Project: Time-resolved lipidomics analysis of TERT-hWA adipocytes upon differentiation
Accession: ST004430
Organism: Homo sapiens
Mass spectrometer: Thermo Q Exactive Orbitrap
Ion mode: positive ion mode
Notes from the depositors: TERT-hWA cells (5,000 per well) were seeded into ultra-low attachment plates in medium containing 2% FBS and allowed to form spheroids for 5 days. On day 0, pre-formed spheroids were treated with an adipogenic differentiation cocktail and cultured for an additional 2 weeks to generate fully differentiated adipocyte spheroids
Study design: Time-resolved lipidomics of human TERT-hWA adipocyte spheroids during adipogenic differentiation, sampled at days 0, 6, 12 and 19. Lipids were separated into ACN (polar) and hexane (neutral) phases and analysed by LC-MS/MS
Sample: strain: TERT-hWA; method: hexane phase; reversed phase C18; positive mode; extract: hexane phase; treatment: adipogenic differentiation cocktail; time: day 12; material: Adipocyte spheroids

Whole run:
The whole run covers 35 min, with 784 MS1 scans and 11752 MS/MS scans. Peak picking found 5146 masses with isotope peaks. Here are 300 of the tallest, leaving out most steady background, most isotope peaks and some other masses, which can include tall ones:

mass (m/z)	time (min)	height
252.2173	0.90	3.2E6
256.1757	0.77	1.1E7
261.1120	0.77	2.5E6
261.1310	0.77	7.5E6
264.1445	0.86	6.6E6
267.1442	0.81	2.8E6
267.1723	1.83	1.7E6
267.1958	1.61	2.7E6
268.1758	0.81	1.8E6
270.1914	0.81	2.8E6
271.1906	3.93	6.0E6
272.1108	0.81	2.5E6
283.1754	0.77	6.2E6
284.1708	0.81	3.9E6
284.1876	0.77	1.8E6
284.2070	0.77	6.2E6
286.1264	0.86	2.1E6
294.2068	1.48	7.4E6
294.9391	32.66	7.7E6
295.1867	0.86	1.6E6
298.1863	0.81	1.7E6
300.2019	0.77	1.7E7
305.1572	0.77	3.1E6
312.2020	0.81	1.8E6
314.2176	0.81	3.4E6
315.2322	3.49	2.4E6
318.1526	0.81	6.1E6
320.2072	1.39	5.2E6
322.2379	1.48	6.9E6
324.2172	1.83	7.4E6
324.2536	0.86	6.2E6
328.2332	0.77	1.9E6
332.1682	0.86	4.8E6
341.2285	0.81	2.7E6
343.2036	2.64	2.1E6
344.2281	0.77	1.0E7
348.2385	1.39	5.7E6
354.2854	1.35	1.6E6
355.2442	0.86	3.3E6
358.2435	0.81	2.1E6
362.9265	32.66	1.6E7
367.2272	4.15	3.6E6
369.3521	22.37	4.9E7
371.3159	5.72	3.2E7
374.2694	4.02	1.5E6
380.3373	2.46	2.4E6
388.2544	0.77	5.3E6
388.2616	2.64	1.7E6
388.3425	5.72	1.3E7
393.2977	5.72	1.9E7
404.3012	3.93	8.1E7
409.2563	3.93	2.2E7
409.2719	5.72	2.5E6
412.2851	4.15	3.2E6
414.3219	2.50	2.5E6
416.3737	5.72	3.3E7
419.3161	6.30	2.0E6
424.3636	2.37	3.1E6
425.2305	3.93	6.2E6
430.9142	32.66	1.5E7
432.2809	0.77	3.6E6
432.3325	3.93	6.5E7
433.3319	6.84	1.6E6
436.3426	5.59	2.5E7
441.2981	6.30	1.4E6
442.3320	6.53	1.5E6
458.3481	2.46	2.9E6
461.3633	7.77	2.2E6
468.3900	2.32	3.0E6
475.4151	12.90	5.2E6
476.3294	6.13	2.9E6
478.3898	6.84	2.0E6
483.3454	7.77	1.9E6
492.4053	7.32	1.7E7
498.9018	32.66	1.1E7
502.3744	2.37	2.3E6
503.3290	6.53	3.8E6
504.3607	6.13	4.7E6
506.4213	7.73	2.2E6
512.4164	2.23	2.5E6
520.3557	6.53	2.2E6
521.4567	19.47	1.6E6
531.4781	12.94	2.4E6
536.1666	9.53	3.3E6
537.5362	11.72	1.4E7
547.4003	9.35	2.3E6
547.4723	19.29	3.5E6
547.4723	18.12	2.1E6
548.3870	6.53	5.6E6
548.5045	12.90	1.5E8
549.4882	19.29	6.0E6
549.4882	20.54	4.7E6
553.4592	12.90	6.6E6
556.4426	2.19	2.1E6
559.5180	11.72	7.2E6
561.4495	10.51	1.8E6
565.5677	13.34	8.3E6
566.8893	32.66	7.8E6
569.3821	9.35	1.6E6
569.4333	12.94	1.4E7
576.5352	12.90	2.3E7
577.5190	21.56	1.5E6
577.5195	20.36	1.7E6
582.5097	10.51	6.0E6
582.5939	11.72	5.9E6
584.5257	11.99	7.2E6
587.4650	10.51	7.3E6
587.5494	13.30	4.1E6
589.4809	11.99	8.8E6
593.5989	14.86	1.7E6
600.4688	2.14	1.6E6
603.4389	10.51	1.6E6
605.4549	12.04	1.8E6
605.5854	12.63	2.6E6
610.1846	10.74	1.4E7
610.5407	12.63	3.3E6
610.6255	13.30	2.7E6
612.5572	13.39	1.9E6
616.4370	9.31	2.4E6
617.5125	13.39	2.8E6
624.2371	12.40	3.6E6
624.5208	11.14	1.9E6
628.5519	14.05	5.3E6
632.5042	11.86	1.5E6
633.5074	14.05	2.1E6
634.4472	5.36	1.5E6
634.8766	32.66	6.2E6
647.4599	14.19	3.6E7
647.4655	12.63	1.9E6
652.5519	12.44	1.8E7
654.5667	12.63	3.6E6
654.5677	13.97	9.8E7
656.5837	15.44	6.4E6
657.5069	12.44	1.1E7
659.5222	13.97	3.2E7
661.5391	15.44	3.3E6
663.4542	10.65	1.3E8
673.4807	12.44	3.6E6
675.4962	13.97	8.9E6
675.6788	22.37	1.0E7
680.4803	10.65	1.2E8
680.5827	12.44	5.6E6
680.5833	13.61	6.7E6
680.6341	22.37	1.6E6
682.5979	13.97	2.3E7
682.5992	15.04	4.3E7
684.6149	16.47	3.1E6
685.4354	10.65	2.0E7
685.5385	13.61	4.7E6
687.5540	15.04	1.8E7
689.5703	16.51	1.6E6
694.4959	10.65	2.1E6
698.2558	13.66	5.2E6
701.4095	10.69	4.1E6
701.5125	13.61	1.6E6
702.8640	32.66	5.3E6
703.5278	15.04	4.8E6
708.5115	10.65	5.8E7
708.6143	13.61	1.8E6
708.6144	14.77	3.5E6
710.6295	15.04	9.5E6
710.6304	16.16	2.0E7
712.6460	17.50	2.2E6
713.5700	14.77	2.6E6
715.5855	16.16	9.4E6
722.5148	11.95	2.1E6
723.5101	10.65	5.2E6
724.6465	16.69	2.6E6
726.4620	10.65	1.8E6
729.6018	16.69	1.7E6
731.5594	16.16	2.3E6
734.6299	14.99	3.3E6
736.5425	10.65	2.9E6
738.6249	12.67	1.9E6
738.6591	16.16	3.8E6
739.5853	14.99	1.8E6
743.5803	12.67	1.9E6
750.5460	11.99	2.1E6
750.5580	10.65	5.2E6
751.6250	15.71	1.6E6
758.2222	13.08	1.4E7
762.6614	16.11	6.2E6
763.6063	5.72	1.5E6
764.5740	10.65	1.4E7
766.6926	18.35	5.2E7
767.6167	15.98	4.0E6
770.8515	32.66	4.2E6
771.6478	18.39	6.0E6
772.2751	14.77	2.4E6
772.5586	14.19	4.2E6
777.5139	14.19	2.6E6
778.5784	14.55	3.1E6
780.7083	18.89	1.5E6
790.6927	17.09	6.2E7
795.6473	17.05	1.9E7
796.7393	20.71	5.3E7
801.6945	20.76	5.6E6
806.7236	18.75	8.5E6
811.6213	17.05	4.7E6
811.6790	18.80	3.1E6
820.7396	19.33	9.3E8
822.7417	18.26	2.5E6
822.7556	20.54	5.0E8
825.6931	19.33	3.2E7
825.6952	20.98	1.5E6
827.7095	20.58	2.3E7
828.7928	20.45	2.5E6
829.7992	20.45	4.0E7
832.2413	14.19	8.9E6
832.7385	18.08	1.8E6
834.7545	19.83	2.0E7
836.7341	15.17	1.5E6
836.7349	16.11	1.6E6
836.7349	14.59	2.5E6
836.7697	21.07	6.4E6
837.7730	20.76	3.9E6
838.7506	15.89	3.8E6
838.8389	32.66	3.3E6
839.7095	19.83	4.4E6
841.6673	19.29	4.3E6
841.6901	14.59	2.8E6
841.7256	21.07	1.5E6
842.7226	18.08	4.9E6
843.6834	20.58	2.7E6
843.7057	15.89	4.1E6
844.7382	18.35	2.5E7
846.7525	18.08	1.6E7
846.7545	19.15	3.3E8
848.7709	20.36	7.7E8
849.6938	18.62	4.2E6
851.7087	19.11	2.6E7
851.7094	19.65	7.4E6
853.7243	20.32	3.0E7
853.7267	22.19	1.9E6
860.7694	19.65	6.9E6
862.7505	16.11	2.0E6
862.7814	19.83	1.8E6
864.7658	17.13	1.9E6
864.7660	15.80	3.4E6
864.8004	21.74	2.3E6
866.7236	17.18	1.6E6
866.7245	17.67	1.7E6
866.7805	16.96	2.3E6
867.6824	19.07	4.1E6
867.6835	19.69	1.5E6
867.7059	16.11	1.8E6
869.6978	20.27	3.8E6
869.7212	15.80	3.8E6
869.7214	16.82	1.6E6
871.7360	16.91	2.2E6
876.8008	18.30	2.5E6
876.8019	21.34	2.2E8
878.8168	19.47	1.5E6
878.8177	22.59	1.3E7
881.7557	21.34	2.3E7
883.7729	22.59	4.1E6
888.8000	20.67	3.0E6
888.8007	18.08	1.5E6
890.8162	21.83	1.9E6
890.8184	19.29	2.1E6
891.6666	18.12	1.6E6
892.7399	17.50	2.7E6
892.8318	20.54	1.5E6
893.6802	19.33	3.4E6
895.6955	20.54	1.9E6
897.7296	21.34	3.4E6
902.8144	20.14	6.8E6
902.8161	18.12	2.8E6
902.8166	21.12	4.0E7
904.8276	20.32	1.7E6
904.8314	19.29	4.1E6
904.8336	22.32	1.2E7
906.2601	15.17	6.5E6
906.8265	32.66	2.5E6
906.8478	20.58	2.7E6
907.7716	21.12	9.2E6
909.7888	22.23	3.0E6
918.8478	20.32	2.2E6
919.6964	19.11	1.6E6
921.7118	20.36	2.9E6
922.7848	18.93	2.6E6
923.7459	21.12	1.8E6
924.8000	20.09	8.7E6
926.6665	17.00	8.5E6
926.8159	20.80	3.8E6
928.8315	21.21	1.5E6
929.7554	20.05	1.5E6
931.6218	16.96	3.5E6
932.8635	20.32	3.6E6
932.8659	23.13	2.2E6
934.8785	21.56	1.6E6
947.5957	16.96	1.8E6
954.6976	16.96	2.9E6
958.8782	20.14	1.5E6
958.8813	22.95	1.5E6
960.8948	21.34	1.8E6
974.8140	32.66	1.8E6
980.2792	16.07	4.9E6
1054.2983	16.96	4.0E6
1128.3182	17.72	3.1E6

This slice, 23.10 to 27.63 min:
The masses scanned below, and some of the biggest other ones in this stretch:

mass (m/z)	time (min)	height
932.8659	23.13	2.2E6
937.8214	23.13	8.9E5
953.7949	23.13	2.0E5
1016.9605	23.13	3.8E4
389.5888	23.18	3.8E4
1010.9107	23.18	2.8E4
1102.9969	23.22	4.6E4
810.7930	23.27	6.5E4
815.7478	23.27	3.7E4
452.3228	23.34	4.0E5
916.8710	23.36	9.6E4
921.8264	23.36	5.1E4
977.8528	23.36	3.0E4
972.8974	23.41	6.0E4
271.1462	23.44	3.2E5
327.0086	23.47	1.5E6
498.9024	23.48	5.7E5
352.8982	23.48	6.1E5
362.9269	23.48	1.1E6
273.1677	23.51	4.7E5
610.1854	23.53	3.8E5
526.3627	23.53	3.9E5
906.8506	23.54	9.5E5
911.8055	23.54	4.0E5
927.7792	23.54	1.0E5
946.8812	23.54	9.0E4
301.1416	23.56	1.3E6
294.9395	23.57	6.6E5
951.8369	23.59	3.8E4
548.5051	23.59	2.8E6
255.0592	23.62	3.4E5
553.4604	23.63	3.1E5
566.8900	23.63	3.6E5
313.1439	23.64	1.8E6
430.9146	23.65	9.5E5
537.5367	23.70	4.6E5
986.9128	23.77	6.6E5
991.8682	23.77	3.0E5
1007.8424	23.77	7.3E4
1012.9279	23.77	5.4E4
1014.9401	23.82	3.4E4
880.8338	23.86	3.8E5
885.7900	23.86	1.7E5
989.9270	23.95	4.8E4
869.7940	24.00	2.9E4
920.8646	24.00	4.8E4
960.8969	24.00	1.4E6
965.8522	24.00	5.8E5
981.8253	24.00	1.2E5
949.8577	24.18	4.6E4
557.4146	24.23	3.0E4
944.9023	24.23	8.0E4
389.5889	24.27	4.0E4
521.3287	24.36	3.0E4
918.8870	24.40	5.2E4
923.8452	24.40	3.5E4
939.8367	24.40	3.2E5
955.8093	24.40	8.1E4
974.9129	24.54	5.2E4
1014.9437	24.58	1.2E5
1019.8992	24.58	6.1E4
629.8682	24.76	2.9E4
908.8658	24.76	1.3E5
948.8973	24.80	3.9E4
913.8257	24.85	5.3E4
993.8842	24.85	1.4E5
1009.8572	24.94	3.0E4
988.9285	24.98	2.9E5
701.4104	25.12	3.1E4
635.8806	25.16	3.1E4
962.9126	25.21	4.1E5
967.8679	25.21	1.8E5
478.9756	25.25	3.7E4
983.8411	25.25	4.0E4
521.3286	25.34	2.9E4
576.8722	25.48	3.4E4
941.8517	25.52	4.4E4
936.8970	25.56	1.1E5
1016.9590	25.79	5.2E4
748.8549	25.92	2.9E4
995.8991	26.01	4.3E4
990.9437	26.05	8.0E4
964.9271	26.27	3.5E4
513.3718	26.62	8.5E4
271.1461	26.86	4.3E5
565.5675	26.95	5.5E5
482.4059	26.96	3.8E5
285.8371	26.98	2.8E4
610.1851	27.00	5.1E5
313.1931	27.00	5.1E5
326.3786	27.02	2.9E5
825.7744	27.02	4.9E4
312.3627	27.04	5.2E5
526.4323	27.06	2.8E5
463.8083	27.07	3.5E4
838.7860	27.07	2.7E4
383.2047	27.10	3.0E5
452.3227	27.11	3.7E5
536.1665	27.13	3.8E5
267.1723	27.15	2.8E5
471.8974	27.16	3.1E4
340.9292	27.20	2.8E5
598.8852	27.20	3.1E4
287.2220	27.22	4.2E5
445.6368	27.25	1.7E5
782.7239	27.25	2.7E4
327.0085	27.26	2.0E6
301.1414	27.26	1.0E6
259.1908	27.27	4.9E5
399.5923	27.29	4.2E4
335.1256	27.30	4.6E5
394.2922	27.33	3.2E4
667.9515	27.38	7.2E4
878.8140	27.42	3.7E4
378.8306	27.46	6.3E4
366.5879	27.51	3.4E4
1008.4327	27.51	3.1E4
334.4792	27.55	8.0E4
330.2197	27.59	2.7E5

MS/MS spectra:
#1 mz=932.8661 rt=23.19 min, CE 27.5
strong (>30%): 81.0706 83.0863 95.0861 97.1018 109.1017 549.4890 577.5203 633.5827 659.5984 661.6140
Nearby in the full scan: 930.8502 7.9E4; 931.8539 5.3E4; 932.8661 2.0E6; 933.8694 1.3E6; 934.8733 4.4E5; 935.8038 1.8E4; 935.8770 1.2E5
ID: [M+NH4]+ of TG 56:2, C59H110O6 (rule-based lipid annotation). Sum composition; the individual chains are not resolved.
Fragment ions:
m/z 81.0706 C6H9+
m/z 83.0863 C6H11+
m/z 95.0861 C7H11+
m/z 97.1018 C7H13+
m/z 109.1017 C8H13+
m/z 549.4890 C35H65O4+
m/z 577.5203 C37H69O4+
m/z 633.5827 C41H77O4+
m/z 659.5984 C43H79O4+
m/z 661.6140 C43H81O4+

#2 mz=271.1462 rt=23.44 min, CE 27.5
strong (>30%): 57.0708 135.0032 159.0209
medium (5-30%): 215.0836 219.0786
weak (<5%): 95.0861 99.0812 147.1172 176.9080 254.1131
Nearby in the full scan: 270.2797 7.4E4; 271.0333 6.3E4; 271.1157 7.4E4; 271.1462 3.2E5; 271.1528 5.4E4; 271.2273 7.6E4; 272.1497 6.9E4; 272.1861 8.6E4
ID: C14H24O3P+; most likely C14H23O3P as [M+H]+. No structure assigned. Class: Benzene and substituted derivatives. A better scan would help confirm this. The spectrum may be mixed.
Fragment ions:
m/z 57.0708 C4H9+
m/z 95.0861 C7H11+
m/z 159.0209 C6H8O3P+
m/z 215.0836 C10H16O3P+ (loss of C4H8)
Chance of each structure for C14H23O3P [M+H]+:
(2,4-ditert-butylphenyl) dihydrogen phosphite, CC(C)(C)c1ccc(OP(O)O)c(C(C)(C)C)c1 (0.26)
not listed (0.74)

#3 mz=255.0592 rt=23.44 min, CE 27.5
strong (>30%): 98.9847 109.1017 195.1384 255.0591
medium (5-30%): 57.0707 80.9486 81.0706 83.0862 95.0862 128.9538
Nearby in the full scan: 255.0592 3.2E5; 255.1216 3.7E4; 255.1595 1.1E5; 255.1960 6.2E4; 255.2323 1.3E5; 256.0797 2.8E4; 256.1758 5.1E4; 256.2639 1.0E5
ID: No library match. Formula: undetermined. The spectrum may be mixed.

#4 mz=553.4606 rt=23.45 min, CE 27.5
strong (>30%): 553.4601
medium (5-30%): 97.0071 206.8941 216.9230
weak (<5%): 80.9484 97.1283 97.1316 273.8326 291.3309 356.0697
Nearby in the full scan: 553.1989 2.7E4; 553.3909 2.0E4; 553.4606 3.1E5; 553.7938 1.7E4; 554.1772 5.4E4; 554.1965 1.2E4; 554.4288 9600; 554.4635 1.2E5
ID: Composition C35H62NaO3+; not identified further. This ion alone may not settle the call.

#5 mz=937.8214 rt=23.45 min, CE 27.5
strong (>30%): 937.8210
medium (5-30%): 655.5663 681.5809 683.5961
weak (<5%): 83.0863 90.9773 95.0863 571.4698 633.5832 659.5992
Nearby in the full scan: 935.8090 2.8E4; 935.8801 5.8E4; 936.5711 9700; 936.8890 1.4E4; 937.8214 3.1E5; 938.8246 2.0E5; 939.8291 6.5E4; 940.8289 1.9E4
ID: This mass peaks at the same time as that of scan 1, and the two masses fit one molecule, C59H110O6, as [M+NH4]+ there and [M+Na]+ here. So this ion is probably C59H110NaO6+.
Fragment ions:
m/z 83.0863 C6H11+
m/z 95.0863 C7H11+
m/z 655.5663 C41H76NaO4+
m/z 681.5809 C43H78NaO4+
m/z 683.5961 C43H80NaO4+
m/z 937.8210 precursor

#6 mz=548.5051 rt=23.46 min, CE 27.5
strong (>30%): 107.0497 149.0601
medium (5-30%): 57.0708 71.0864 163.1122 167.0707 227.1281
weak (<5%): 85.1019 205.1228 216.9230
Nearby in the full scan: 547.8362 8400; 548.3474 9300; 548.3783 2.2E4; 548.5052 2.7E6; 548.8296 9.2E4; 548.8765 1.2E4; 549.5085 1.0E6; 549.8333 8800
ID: Likely Irganox 1076, CCCCCCCCCCCCCCCCCCOC(=O)CCc1cc(C(C)(C)C)c(O)c(C(C)(C)C)c1 or a close isomer (C35H62O3, [M+NH4]+). Class: Fatty Acyls.
Fragment ions:
m/z 57.0708 C4H9+
m/z 71.0864 C5H11+
m/z 85.1019 C6H13+
m/z 107.0497 C7H7O+
m/z 149.0601 C9H9O2+
m/z 163.1122 C11H15O+
m/z 167.0707 C9H11O3+
m/z 205.1228 C13H17O2+

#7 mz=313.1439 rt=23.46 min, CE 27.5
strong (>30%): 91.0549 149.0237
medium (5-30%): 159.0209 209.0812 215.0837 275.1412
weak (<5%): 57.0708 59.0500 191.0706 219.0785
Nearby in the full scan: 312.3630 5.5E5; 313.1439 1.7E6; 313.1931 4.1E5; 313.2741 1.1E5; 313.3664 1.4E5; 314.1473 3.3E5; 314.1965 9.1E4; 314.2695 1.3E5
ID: Likely Benzyl butyl phthalate, CCCCOC(=O)c1ccccc1C(=O)OCc1ccccc1 or a close isomer (C19H20O4, [M+H]+).
Fragment ions:
m/z 57.0708 C4H9+
m/z 91.0549 C7H7+
m/z 149.0237 C8H5O3+
m/z 191.0706 C11H11O3+
m/z 209.0812 C11H13O4+

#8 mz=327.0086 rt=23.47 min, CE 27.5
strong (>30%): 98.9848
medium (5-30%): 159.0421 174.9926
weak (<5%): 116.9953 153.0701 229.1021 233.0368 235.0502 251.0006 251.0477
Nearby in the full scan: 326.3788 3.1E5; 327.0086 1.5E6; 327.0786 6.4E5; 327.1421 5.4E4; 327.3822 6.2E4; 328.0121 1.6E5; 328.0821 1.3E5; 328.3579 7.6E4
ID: Best ion formula, uncertain: C9H19Cl3O4P+.

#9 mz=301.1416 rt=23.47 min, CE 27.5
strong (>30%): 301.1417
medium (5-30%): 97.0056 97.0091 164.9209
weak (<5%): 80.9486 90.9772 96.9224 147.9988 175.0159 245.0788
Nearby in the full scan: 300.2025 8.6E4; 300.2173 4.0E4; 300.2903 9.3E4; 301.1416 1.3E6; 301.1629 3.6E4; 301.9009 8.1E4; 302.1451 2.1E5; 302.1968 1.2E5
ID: Best ion formula, uncertain: C16H22NaO4+. A better scan would help confirm this.

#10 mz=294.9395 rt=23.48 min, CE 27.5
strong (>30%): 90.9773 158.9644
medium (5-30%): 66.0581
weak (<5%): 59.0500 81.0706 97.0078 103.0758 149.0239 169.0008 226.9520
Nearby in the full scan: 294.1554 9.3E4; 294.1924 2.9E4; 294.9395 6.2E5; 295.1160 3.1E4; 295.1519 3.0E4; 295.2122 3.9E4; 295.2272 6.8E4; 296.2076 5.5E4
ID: Likely salt cluster ion.

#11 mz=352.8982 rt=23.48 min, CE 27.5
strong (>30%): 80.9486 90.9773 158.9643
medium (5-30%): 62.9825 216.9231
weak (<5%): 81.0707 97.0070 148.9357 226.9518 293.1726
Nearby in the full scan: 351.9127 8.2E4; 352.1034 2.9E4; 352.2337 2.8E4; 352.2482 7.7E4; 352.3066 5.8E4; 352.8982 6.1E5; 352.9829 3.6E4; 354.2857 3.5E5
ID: Likely inorganic or metal-containing ion.

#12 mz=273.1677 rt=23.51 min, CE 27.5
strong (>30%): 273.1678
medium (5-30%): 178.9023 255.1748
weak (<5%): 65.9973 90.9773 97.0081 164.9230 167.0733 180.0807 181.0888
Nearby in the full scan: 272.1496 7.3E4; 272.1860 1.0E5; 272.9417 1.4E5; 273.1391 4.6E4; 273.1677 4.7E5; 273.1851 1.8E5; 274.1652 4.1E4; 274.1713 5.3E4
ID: Composition C12H26NaO5+; not identified further. This ion alone may not settle the call.

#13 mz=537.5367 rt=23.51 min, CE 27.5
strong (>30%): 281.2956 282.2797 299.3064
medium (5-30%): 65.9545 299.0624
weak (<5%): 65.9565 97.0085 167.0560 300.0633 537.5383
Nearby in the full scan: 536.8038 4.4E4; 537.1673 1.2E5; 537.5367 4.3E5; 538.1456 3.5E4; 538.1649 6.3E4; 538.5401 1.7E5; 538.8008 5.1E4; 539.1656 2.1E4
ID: Likely N-[2-(hexadecanoylamino)ethyl]hexadecanamide, CCCCCCCCCCCCCCCC(=O)NCCNC(=O)CCCCCCCCCCCCCCC or a close isomer (C34H68N2O2, [M+H]+). Class: Fatty Acyls.
Fragment ions:
m/z 281.2956 C18H37N2+
m/z 282.2797 C18H36NO+
m/z 299.3064 C18H39N2O+
m/z 537.5383 precursor

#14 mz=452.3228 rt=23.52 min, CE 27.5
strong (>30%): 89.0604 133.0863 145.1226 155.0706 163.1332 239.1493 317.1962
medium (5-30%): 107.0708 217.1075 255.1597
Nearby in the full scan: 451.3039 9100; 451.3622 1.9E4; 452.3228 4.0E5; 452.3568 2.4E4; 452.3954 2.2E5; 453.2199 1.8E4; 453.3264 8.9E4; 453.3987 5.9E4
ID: Likely Bis[2-(2-butoxyethoxy)ethyl] hexandioate, CCCCOCCOCCOC(=O)CCCCC(=O)OCCOCCOCCCC (C22H42O8, [M+NH4]+).
Fragment ions:
m/z 89.0604 C4H9O2+
m/z 107.0708 C4H11O3+
m/z 133.0863 C6H13O3+
m/z 145.1226 C8H17O2+ (*CCOCCOCCCC)
m/z 155.0706 C8H11O3+
m/z 163.1332 C8H19O3+ (*OCCOCCOCCCC)
m/z 217.1075 C10H17O5+
m/z 239.1493 C10H23O6+
Chance of each structure for C22H42O8 [M+NH4]+:
Bis[2-(2-butoxyethoxy)ethyl] hexandioate, CCCCOCCOCCOC(=O)CCCCC(=O)OCCOCCOCCCC (0.72)
not listed (0.28)

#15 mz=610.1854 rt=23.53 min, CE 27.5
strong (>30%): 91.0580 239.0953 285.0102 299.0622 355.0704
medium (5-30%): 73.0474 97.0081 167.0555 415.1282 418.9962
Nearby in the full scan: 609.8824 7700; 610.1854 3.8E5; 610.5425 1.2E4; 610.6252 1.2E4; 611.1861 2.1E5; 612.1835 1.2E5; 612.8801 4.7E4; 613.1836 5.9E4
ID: Likely siloxane background ion.

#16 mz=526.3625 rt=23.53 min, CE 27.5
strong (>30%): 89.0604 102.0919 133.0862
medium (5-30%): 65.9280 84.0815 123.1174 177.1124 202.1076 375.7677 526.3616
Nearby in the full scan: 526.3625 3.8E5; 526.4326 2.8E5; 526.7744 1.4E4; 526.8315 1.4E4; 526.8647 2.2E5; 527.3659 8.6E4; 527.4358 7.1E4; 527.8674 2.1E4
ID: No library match. Formula: undetermined. Fragments with one fitting formula: 133.0862 C6H13O3+, 123.1174 C9H15+, 102.0919 C5H12NO+, 89.0604 C4H9O2+, 84.0815 C5H10N+.

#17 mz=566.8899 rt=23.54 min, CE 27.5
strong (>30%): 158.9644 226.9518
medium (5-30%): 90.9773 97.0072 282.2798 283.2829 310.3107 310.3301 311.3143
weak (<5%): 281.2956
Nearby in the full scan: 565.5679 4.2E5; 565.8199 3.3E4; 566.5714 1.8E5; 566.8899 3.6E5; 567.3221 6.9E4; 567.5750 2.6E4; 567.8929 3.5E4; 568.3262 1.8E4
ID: Likely salt cluster ion.

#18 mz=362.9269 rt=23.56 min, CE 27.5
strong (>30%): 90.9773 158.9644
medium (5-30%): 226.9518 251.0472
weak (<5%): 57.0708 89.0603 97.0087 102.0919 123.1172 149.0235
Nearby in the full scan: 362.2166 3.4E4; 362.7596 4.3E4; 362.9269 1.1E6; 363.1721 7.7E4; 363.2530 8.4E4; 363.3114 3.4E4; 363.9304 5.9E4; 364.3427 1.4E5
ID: Likely salt cluster ion.

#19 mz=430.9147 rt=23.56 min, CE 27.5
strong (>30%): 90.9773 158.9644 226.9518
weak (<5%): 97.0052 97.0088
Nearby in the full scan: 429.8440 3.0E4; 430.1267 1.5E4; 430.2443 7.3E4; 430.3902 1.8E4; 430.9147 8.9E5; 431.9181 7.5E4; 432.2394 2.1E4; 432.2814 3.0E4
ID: Likely salt cluster ion.

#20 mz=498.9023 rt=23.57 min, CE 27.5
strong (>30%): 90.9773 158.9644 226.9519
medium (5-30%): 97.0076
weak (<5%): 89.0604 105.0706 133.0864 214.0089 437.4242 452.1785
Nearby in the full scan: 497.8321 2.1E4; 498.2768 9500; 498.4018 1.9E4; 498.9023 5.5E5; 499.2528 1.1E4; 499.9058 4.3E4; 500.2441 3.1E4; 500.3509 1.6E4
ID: Likely salt cluster ion.

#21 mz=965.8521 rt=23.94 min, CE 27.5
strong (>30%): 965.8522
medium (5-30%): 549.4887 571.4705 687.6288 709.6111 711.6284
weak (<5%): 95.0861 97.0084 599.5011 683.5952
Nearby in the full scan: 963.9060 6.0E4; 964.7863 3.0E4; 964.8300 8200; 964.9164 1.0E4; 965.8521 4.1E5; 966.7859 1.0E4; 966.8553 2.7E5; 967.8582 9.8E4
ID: Composition C61H114NaO6+; not identified further. Class: Glycerolipids.
Fragment ions:
m/z 95.0861 C7H11+
m/z 571.4705 C35H64NaO4+
m/z 687.6288 C43H84NaO4+
m/z 711.6284 C45H84NaO4+
m/z 965.8522 precursor

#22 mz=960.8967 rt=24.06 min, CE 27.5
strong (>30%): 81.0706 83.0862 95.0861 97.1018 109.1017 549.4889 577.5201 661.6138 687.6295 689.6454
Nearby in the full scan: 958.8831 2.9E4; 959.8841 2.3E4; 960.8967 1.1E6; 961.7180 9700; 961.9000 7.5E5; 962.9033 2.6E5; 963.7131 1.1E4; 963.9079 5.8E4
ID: Comes out with scan 21, and together they fit one molecule, C61H114O6, as [M+Na]+ there and [M+NH4]+ here. triacylglycerol; TG 58:2; C61H114O6; [M+NH4]+. Sum composition; the individual chains are not resolved.
Fragment ions:
m/z 81.0706 C6H9+
m/z 83.0862 C6H11+
m/z 95.0861 C7H11+
m/z 97.1018 C7H13+
m/z 109.1017 C8H13+
m/z 549.4889 C35H65O4+
m/z 577.5201 C37H69O4+
m/z 661.6138 C43H81O4+
m/z 687.6295 C45H83O4+
m/z 689.6454 C45H85O4+

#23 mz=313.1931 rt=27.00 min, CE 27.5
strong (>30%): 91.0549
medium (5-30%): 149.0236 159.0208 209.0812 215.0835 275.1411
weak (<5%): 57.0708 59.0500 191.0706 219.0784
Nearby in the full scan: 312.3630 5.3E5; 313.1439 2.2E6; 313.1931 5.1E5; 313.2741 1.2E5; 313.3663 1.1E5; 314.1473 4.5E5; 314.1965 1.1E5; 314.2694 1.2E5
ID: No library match. Formula candidates: C17H30O3P+, score 0.37. Fragments with one fitting formula: 91.0549 C7H7+. The spectrum may be mixed.

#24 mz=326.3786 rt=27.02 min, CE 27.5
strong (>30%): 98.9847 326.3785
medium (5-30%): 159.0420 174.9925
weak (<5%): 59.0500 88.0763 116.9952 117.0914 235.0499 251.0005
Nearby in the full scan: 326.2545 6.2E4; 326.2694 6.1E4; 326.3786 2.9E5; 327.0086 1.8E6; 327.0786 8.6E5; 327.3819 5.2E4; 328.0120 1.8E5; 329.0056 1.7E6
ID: Best ion formula, uncertain: C22H48N+. Some main peaks are unassigned, so the spectrum may be mixed.

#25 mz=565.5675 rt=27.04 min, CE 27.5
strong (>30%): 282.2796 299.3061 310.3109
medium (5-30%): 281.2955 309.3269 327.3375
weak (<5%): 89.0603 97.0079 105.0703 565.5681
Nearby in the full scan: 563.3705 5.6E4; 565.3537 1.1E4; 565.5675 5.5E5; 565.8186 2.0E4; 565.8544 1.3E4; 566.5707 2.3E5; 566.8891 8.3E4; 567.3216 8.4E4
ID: Likely N-[2-(hexadecanoylamino)ethyl]octadecanamide, CCCCCCCCCCCCCCCCCC(=O)NCCNC(=O)CCCCCCCCCCCCCCC or a close isomer (C36H72N2O2, [M+H]+). Class: Fatty Acyls.
Fragment ions:
m/z 105.0703 C8H9+
m/z 281.2955 C18H37N2+
m/z 282.2796 C18H36NO+
m/z 299.3061 C18H39N2O+
m/z 309.3269 C20H41N2+
m/z 310.3109 C20H40NO+
m/z 327.3375 C20H43N2O+
m/z 565.5681 precursor

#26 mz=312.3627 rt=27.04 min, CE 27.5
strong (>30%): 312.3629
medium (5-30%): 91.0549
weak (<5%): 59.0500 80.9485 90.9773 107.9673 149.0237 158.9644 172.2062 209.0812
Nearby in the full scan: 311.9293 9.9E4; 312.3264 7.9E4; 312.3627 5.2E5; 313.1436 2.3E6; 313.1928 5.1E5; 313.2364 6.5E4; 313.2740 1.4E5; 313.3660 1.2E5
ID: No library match. Formula: undetermined. Fragments with one fitting formula: 172.2062 C11H26N+, 91.0549 C7H7+, 59.0500 C3H7O+.

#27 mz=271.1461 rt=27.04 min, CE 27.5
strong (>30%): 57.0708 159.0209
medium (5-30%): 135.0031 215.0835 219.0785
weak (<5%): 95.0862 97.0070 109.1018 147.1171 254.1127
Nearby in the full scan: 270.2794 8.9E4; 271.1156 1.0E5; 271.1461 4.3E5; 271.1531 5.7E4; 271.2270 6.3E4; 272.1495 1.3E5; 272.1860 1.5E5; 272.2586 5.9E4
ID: C14H24O3P+; most likely C14H23O3P as [M+H]+. No structure assigned. Class: Benzene and substituted derivatives. A better scan would help confirm this. The spectrum may be mixed.
Fragment ions:
m/z 57.0708 C4H9+
m/z 159.0209 C6H8O3P+
m/z 215.0835 C10H16O3P+ (loss of C4H8)
Chance of each structure for C14H23O3P [M+H]+:
(2,4-ditert-butylphenyl) dihydrogen phosphite, CC(C)(C)c1ccc(OP(O)O)c(C(C)(C)C)c1 (0.29)
not listed (0.71)

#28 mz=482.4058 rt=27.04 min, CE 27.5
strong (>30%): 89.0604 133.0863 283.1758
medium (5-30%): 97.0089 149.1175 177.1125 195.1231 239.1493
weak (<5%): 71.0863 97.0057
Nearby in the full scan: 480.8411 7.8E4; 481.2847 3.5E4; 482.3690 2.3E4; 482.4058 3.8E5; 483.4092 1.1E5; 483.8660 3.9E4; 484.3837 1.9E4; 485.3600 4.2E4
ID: C25H56NO7+; most likely C25H52O7 as [M+NH4]+. No structure assigned.
Fragment ions:
m/z 71.0863 C5H11+
m/z 149.1175 C7H17O3+
m/z 195.1231 C8H19O5+
m/z 239.1493 C10H23O6+
m/z 283.1758 C12H27O7+
Chance of each structure for C25H52O7 [M+NH4]+:
CCCCCCCCCCCCCOCCOCCOCCOCCOCCOCCO (0.27)
CCCCCCCCCCCC(C)OCCOCCOCCOCCOCCOCCO (in silico) (0.08)
not listed (0.65)

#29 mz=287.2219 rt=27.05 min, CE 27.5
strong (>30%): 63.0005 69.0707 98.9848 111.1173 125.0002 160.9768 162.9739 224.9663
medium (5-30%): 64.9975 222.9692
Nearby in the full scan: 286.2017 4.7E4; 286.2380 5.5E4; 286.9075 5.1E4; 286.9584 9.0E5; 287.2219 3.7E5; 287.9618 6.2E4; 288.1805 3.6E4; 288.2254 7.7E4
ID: C16H31O4+; most likely C16H30O4 as [M+H]+. No structure assigned. Some main peaks are unassigned, so the spectrum may be mixed. The spectrum may be mixed.

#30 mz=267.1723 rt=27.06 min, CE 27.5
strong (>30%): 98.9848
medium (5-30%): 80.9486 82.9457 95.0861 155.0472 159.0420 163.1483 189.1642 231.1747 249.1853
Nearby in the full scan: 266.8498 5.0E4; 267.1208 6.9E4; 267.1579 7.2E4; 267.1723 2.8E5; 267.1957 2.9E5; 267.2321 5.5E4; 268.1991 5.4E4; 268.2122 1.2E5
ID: Tentatively Tributyl phosphate, CCCCOP(=O)(OCCCC)OCCCC (C12H27O4P, [M+H]+). Class: Organic phosphoric acids and derivatives. The spectrum may be mixed.
Fragment ions:
m/z 95.0861 C7H11+
m/z 98.9848 H4O4P+
m/z 155.0472 C4H12O4P+
m/z 163.1483 C12H19+
Chance of each structure for C12H27O4P [M+H]+:
Tributyl phosphate, CCCCOP(=O)(OCCCC)OCCCC (0.56)
Triisobutyl phosphate, CC(C)COP(=O)(OCC(C)C)OCC(C)C (0.08)
not listed (0.36)

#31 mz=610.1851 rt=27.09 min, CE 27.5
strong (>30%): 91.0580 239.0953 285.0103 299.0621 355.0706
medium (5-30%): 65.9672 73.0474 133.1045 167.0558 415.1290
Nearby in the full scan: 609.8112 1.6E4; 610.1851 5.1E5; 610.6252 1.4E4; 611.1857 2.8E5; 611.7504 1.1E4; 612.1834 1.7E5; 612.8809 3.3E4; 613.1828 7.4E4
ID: Likely siloxane background ion.

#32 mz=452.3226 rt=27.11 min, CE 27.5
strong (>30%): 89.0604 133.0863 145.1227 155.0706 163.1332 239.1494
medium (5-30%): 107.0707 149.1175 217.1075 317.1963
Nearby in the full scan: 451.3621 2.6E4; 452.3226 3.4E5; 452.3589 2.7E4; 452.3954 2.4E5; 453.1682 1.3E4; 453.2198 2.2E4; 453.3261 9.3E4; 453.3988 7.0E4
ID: Likely Bis[2-(2-butoxyethoxy)ethyl] hexandioate, CCCCOCCOCCOC(=O)CCCCC(=O)OCCOCCOCCCC (C22H42O8, [M+NH4]+).
Fragment ions:
m/z 89.0604 C4H9O2+
m/z 107.0707 C4H11O3+
m/z 133.0863 C6H13O3+
m/z 145.1227 C8H17O2+ (*CCOCCOCCCC)
m/z 149.1175 C7H17O3+
m/z 155.0706 C8H11O3+
m/z 163.1332 C8H19O3+ (*OCCOCCOCCCC)
m/z 217.1075 C10H17O5+
m/z 239.1494 C10H23O6+
Chance of each structure for C22H42O8 [M+NH4]+:
Bis[2-(2-butoxyethoxy)ethyl] hexandioate, CCCCOCCOCCOC(=O)CCCCC(=O)OCCOCCOCCCC (0.71)
not listed (0.29)

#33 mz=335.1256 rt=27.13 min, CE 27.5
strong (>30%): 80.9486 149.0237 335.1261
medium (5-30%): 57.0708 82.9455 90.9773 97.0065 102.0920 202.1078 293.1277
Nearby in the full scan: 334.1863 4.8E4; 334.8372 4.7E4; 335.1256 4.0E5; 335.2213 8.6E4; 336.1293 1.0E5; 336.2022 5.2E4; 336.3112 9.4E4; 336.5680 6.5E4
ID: Composition C19H20NaO4+; not identified further. This ion alone may not settle the call.

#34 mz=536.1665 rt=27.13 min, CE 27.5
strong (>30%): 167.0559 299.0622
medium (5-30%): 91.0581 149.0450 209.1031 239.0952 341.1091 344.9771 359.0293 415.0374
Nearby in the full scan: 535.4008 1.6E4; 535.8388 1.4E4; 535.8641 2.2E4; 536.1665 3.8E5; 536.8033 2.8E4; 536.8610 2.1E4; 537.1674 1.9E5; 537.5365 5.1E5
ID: Likely siloxane background ion.

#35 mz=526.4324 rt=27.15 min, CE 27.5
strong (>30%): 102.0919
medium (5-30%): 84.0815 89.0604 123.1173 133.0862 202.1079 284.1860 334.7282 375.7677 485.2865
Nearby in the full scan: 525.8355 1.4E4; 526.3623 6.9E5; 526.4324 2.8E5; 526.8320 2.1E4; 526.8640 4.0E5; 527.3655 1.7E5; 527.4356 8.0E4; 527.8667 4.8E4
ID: Best ion formula, uncertain: C27H60NO8+. A better scan would help confirm this. The spectrum may be mixed.
Fragment ions:
m/z 123.1173 C9H15+
m/z 202.1079 C9H16NO4+
m/z 284.1860 C15H26NO4+

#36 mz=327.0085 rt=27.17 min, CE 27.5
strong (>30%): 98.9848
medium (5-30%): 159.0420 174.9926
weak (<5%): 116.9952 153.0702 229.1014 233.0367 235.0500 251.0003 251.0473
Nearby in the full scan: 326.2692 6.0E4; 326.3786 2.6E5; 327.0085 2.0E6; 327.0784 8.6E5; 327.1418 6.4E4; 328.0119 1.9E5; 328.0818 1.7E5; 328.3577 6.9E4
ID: Best ion formula, uncertain: C9H19Cl3O4P+.

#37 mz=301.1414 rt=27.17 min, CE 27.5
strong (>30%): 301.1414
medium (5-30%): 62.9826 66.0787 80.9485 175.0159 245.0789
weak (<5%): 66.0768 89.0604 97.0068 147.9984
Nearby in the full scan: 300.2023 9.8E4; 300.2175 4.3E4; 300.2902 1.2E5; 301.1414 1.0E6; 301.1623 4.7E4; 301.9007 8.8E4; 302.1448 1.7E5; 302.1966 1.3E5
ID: Best ion formula, uncertain: C16H22NaO4+. A better scan would help confirm this.

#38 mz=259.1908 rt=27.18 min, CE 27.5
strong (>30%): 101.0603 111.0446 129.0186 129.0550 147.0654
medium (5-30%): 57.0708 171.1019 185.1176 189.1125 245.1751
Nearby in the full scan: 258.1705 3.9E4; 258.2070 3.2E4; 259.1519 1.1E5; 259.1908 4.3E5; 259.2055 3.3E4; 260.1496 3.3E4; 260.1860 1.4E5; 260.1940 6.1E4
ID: C14H27O4+; most likely C14H26O4 as [M+H]+. No structure assigned. Class: Fatty Acyls.
Fragment ions:
m/z 57.0708 C4H9+
m/z 101.0603 C5H9O2+
m/z 111.0446 C6H7O2+
m/z 129.0550 C6H9O3+
m/z 147.0654 C6H11O4+
m/z 171.1019 C9H15O3+ (loss of C5H12O)
m/z 185.1176 C10H17O3+ (loss of C4H10O)
m/z 189.1125 C9H17O4+ (loss of C5H10)
m/z 245.1751 C13H25O4+ (loss of CH2)

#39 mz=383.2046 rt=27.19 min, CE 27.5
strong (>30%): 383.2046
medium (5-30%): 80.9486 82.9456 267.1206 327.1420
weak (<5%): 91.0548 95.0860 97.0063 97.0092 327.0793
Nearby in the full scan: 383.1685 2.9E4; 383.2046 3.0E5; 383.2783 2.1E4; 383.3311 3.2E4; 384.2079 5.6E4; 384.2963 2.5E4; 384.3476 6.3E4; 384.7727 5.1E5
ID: Likely Tributyl citrate, CCCCOC(=O)CC(O)(CC(=O)OCCCC)C(=O)OCCCC (C18H32O7, [M+Na]+). Class: Carboxylic acids and derivatives.
Fragment ions:
m/z 91.0548 C7H7+
m/z 95.0860 C7H11+
m/z 267.1206 C12H20NaO5+
m/z 327.1420 C14H24NaO7+ (loss of C4H8)
m/z 383.2046 precursor
Chance of each structure for C18H32O7 [M+Na]+:
Tributyl citrate, CCCCOC(=O)CC(O)(CC(=O)OCCCC)C(=O)OCCCC (0.84)
tris(2-methylpropyl) 2-hydroxypropane-1,2,3-tricarboxylate, CC(C)COC(=O)CC(O)(CC(=O)OCC(C)C)C(=O)OCC(C)C (0.05)
not listed (0.11)

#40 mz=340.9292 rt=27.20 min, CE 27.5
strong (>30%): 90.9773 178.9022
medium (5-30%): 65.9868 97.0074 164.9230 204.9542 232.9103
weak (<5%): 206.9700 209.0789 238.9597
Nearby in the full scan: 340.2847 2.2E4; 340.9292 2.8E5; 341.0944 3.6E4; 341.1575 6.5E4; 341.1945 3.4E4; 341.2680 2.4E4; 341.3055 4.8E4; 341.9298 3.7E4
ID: Likely inorganic or metal-containing ion.

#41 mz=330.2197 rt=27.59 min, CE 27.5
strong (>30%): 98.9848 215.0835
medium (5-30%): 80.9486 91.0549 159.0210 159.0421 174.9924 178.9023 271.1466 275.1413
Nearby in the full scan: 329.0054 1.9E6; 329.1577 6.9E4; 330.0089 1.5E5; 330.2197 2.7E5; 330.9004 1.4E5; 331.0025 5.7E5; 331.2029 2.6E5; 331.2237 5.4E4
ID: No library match. Formula: undetermined. Fragments with one fitting formula: 91.0549 C7H7+. The spectrum may be mixed.

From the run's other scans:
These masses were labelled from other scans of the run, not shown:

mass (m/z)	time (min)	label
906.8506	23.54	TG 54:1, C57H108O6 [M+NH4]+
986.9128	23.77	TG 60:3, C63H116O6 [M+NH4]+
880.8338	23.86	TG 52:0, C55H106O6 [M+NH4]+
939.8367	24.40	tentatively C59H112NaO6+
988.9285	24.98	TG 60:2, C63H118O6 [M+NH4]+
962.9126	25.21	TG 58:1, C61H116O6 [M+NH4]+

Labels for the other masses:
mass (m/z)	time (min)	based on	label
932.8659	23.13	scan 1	TG 56:2, C59H110O6 [M+NH4]+
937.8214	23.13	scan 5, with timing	probably [M+Na]+ of the molecule that gives 932.8659 (TG 56:2)
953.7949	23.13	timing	probably [M+K]+ of the molecule that gives 932.8659 (TG 56:2)
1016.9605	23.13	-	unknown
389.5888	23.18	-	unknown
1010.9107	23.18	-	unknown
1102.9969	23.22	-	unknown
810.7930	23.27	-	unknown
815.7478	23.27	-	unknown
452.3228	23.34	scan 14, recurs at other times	likely Bis[2-(2-butoxyethoxy)ethyl] hexandioate, C22H42O8 [M+NH4]+, usually a lab contaminant (perhaps background, or a peak's tail)
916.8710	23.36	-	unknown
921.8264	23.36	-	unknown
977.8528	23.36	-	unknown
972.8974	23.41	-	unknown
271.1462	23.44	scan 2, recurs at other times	probably C14H23O3P [M+H]+ (the spectrum may be mixed) (perhaps background, or a peak's tail)
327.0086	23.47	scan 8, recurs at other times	tentatively C9H19Cl3O4P+ (perhaps background, or a peak's tail)
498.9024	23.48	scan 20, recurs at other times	probably a salt cluster ion (perhaps background, or a peak's tail)
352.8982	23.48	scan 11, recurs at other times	probably an inorganic or metal-containing ion (perhaps background, or a peak's tail)
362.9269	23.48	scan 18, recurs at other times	probably a salt cluster ion (perhaps background, or a peak's tail)
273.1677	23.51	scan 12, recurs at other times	probably C12H26NaO5+ (perhaps background, or a peak's tail)
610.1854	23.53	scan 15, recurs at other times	probably a siloxane background ion (perhaps background, or a peak's tail)
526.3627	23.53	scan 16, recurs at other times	unknown (perhaps background, or a peak's tail)
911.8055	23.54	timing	probably [M+Na]+ of the molecule that gives 906.8506 (TG 54:1)
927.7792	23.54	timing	probably [M+K]+ of the molecule that gives 906.8506 (TG 54:1)
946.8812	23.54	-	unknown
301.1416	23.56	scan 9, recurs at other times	tentatively C16H22NaO4+ (perhaps background, or a peak's tail)
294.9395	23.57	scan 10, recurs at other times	probably a salt cluster ion (perhaps background, or a peak's tail)
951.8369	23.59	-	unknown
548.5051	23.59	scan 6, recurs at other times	likely Irganox 1076 or an isomer, C35H62O3 [M+NH4]+, usually a lab contaminant (perhaps background, or a peak's tail)
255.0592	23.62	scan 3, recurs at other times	unknown (perhaps background, or a peak's tail)
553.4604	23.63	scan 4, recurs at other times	probably C35H62NaO3+ (perhaps background, or a peak's tail)
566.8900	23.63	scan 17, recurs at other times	probably a salt cluster ion (perhaps background, or a peak's tail)
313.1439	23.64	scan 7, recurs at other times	likely Benzyl butyl phthalate or an isomer, C19H20O4 [M+H]+, usually a lab contaminant (perhaps background, or a peak's tail)
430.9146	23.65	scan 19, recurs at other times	probably a salt cluster ion (perhaps background, or a peak's tail)
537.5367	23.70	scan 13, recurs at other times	likely N-[2-(hexadecanoylamino)ethyl]hexadecanamide or an isomer, C34H68N2O2 [M+H]+, usually a lab contaminant (perhaps background, or a peak's tail)
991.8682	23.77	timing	probably [M+Na]+ of the molecule that gives 986.9128 (TG 60:3)
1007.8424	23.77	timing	probably [M+K]+ of the molecule that gives 986.9128 (TG 60:3)
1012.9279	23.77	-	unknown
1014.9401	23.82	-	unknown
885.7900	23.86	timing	probably [M+Na]+ of the molecule that gives 880.8338 (TG 52:0)
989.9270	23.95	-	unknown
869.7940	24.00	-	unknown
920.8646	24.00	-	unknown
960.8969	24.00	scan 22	TG 58:2, C61H114O6 [M+NH4]+
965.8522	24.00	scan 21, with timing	probably [M+Na]+ of the molecule that gives 960.8969 (TG 58:2)
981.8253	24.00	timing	probably [M+K]+ of the molecule that gives 960.8969 (TG 58:2)
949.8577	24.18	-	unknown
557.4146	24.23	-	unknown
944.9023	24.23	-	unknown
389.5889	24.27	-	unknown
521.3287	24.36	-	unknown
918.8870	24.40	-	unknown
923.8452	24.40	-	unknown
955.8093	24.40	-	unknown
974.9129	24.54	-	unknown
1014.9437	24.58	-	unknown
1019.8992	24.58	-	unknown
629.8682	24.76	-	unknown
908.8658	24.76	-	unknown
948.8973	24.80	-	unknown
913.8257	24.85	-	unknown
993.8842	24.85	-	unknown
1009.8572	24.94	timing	probably [M+K]+ of the molecule that gives 988.9285 (TG 60:2)
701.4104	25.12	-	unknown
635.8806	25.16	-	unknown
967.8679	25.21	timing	probably [M+Na]+ of the molecule that gives 962.9126 (TG 58:1)
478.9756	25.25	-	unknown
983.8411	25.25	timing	probably [M+K]+ of the molecule that gives 962.9126 (TG 58:1)
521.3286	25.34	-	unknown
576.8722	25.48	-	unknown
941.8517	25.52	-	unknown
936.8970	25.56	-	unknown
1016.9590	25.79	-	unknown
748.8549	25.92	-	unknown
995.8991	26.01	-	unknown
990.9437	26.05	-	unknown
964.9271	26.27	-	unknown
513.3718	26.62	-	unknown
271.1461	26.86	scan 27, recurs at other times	probably C14H23O3P [M+H]+ (the spectrum may be mixed) (perhaps background, or a peak's tail)
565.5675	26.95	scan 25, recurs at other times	likely N-[2-(hexadecanoylamino)ethyl]octadecanamide or an isomer, C36H72N2O2 [M+H]+, usually a lab contaminant (perhaps background, or a peak's tail)
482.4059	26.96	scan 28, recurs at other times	probably C25H52O7 [M+NH4]+ (perhaps background, or a peak's tail)
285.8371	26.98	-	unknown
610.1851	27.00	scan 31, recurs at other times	probably a siloxane background ion (perhaps background, or a peak's tail)
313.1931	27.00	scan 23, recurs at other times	unknown (perhaps background, or a peak's tail)
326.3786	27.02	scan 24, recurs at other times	tentatively C22H48N+ (the spectrum may be mixed) (perhaps background, or a peak's tail)
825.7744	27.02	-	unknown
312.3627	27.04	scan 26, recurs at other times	unknown (perhaps background, or a peak's tail)
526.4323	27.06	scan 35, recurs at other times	tentatively C27H60NO8+ (the spectrum may be mixed) (perhaps background, or a peak's tail)
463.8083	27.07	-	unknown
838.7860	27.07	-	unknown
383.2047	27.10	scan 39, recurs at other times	likely Tributyl citrate, C18H32O7 [M+Na]+, usually a lab contaminant (perhaps background, or a peak's tail)
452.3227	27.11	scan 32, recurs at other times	likely Bis[2-(2-butoxyethoxy)ethyl] hexandioate, C22H42O8 [M+NH4]+, usually a lab contaminant (perhaps background, or a peak's tail)
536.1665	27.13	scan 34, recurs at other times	probably a siloxane background ion (perhaps background, or a peak's tail)
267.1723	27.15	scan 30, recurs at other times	tentatively Tributyl phosphate, C12H27O4P [M+H]+ (the spectrum may be mixed), usually a lab contaminant (perhaps background, or a peak's tail)
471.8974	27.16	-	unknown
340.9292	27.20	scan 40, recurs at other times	probably an inorganic or metal-containing ion (perhaps background, or a peak's tail)
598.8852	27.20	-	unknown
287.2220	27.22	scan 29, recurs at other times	probably C16H30O4 [M+H]+ (the spectrum may be mixed) (perhaps background, or a peak's tail)
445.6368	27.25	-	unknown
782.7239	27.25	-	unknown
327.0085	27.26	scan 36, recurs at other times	tentatively C9H19Cl3O4P+ (perhaps background, or a peak's tail)
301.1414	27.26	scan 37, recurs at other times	tentatively C16H22NaO4+ (perhaps background, or a peak's tail)
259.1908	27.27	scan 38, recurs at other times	probably C14H26O4 [M+H]+ (perhaps background, or a peak's tail)
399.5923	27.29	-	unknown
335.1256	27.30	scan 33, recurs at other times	probably C19H20NaO4+ (perhaps background, or a peak's tail)
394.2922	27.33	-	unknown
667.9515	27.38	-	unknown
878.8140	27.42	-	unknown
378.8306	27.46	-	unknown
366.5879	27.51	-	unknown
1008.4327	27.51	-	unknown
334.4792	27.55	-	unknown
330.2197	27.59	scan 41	unknown

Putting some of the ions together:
- At 23.13 min, 3 masses probably come from one molecule, TG 56:2 (C59H110O6): 932.8659 [M+NH4]+, 937.8214 [M+Na]+ and 953.7949 [M+K]+.
- At 23.54 min, 3 masses probably come from one molecule, TG 54:1 (C57H108O6): 906.8506 [M+NH4]+, 911.8055 [M+Na]+ and 927.7792 [M+K]+.
- At 23.77 min, 3 masses probably come from one molecule, TG 60:3 (C63H116O6): 986.9128 [M+NH4]+, 991.8682 [M+Na]+ and 1007.8424 [M+K]+.
- At 23.86 min, 2 masses probably come from one molecule, TG 52:0 (C55H106O6): 880.8338 [M+NH4]+ and 885.7900 [M+Na]+.
- At 24.00 min, 3 masses probably come from one molecule, TG 58:2 (C61H114O6): 960.8969 [M+NH4]+, 965.8522 [M+Na]+ and 981.8253 [M+K]+.
- At 24.98 min, 2 masses probably come from one molecule, TG 60:2 (C63H118O6): 988.9285 [M+NH4]+ and 1009.8572 [M+K]+.
- At 25.21 min, 3 masses probably come from one molecule, TG 58:1 (C61H116O6): 962.9126 [M+NH4]+, 967.8679 [M+Na]+ and 983.8411 [M+K]+.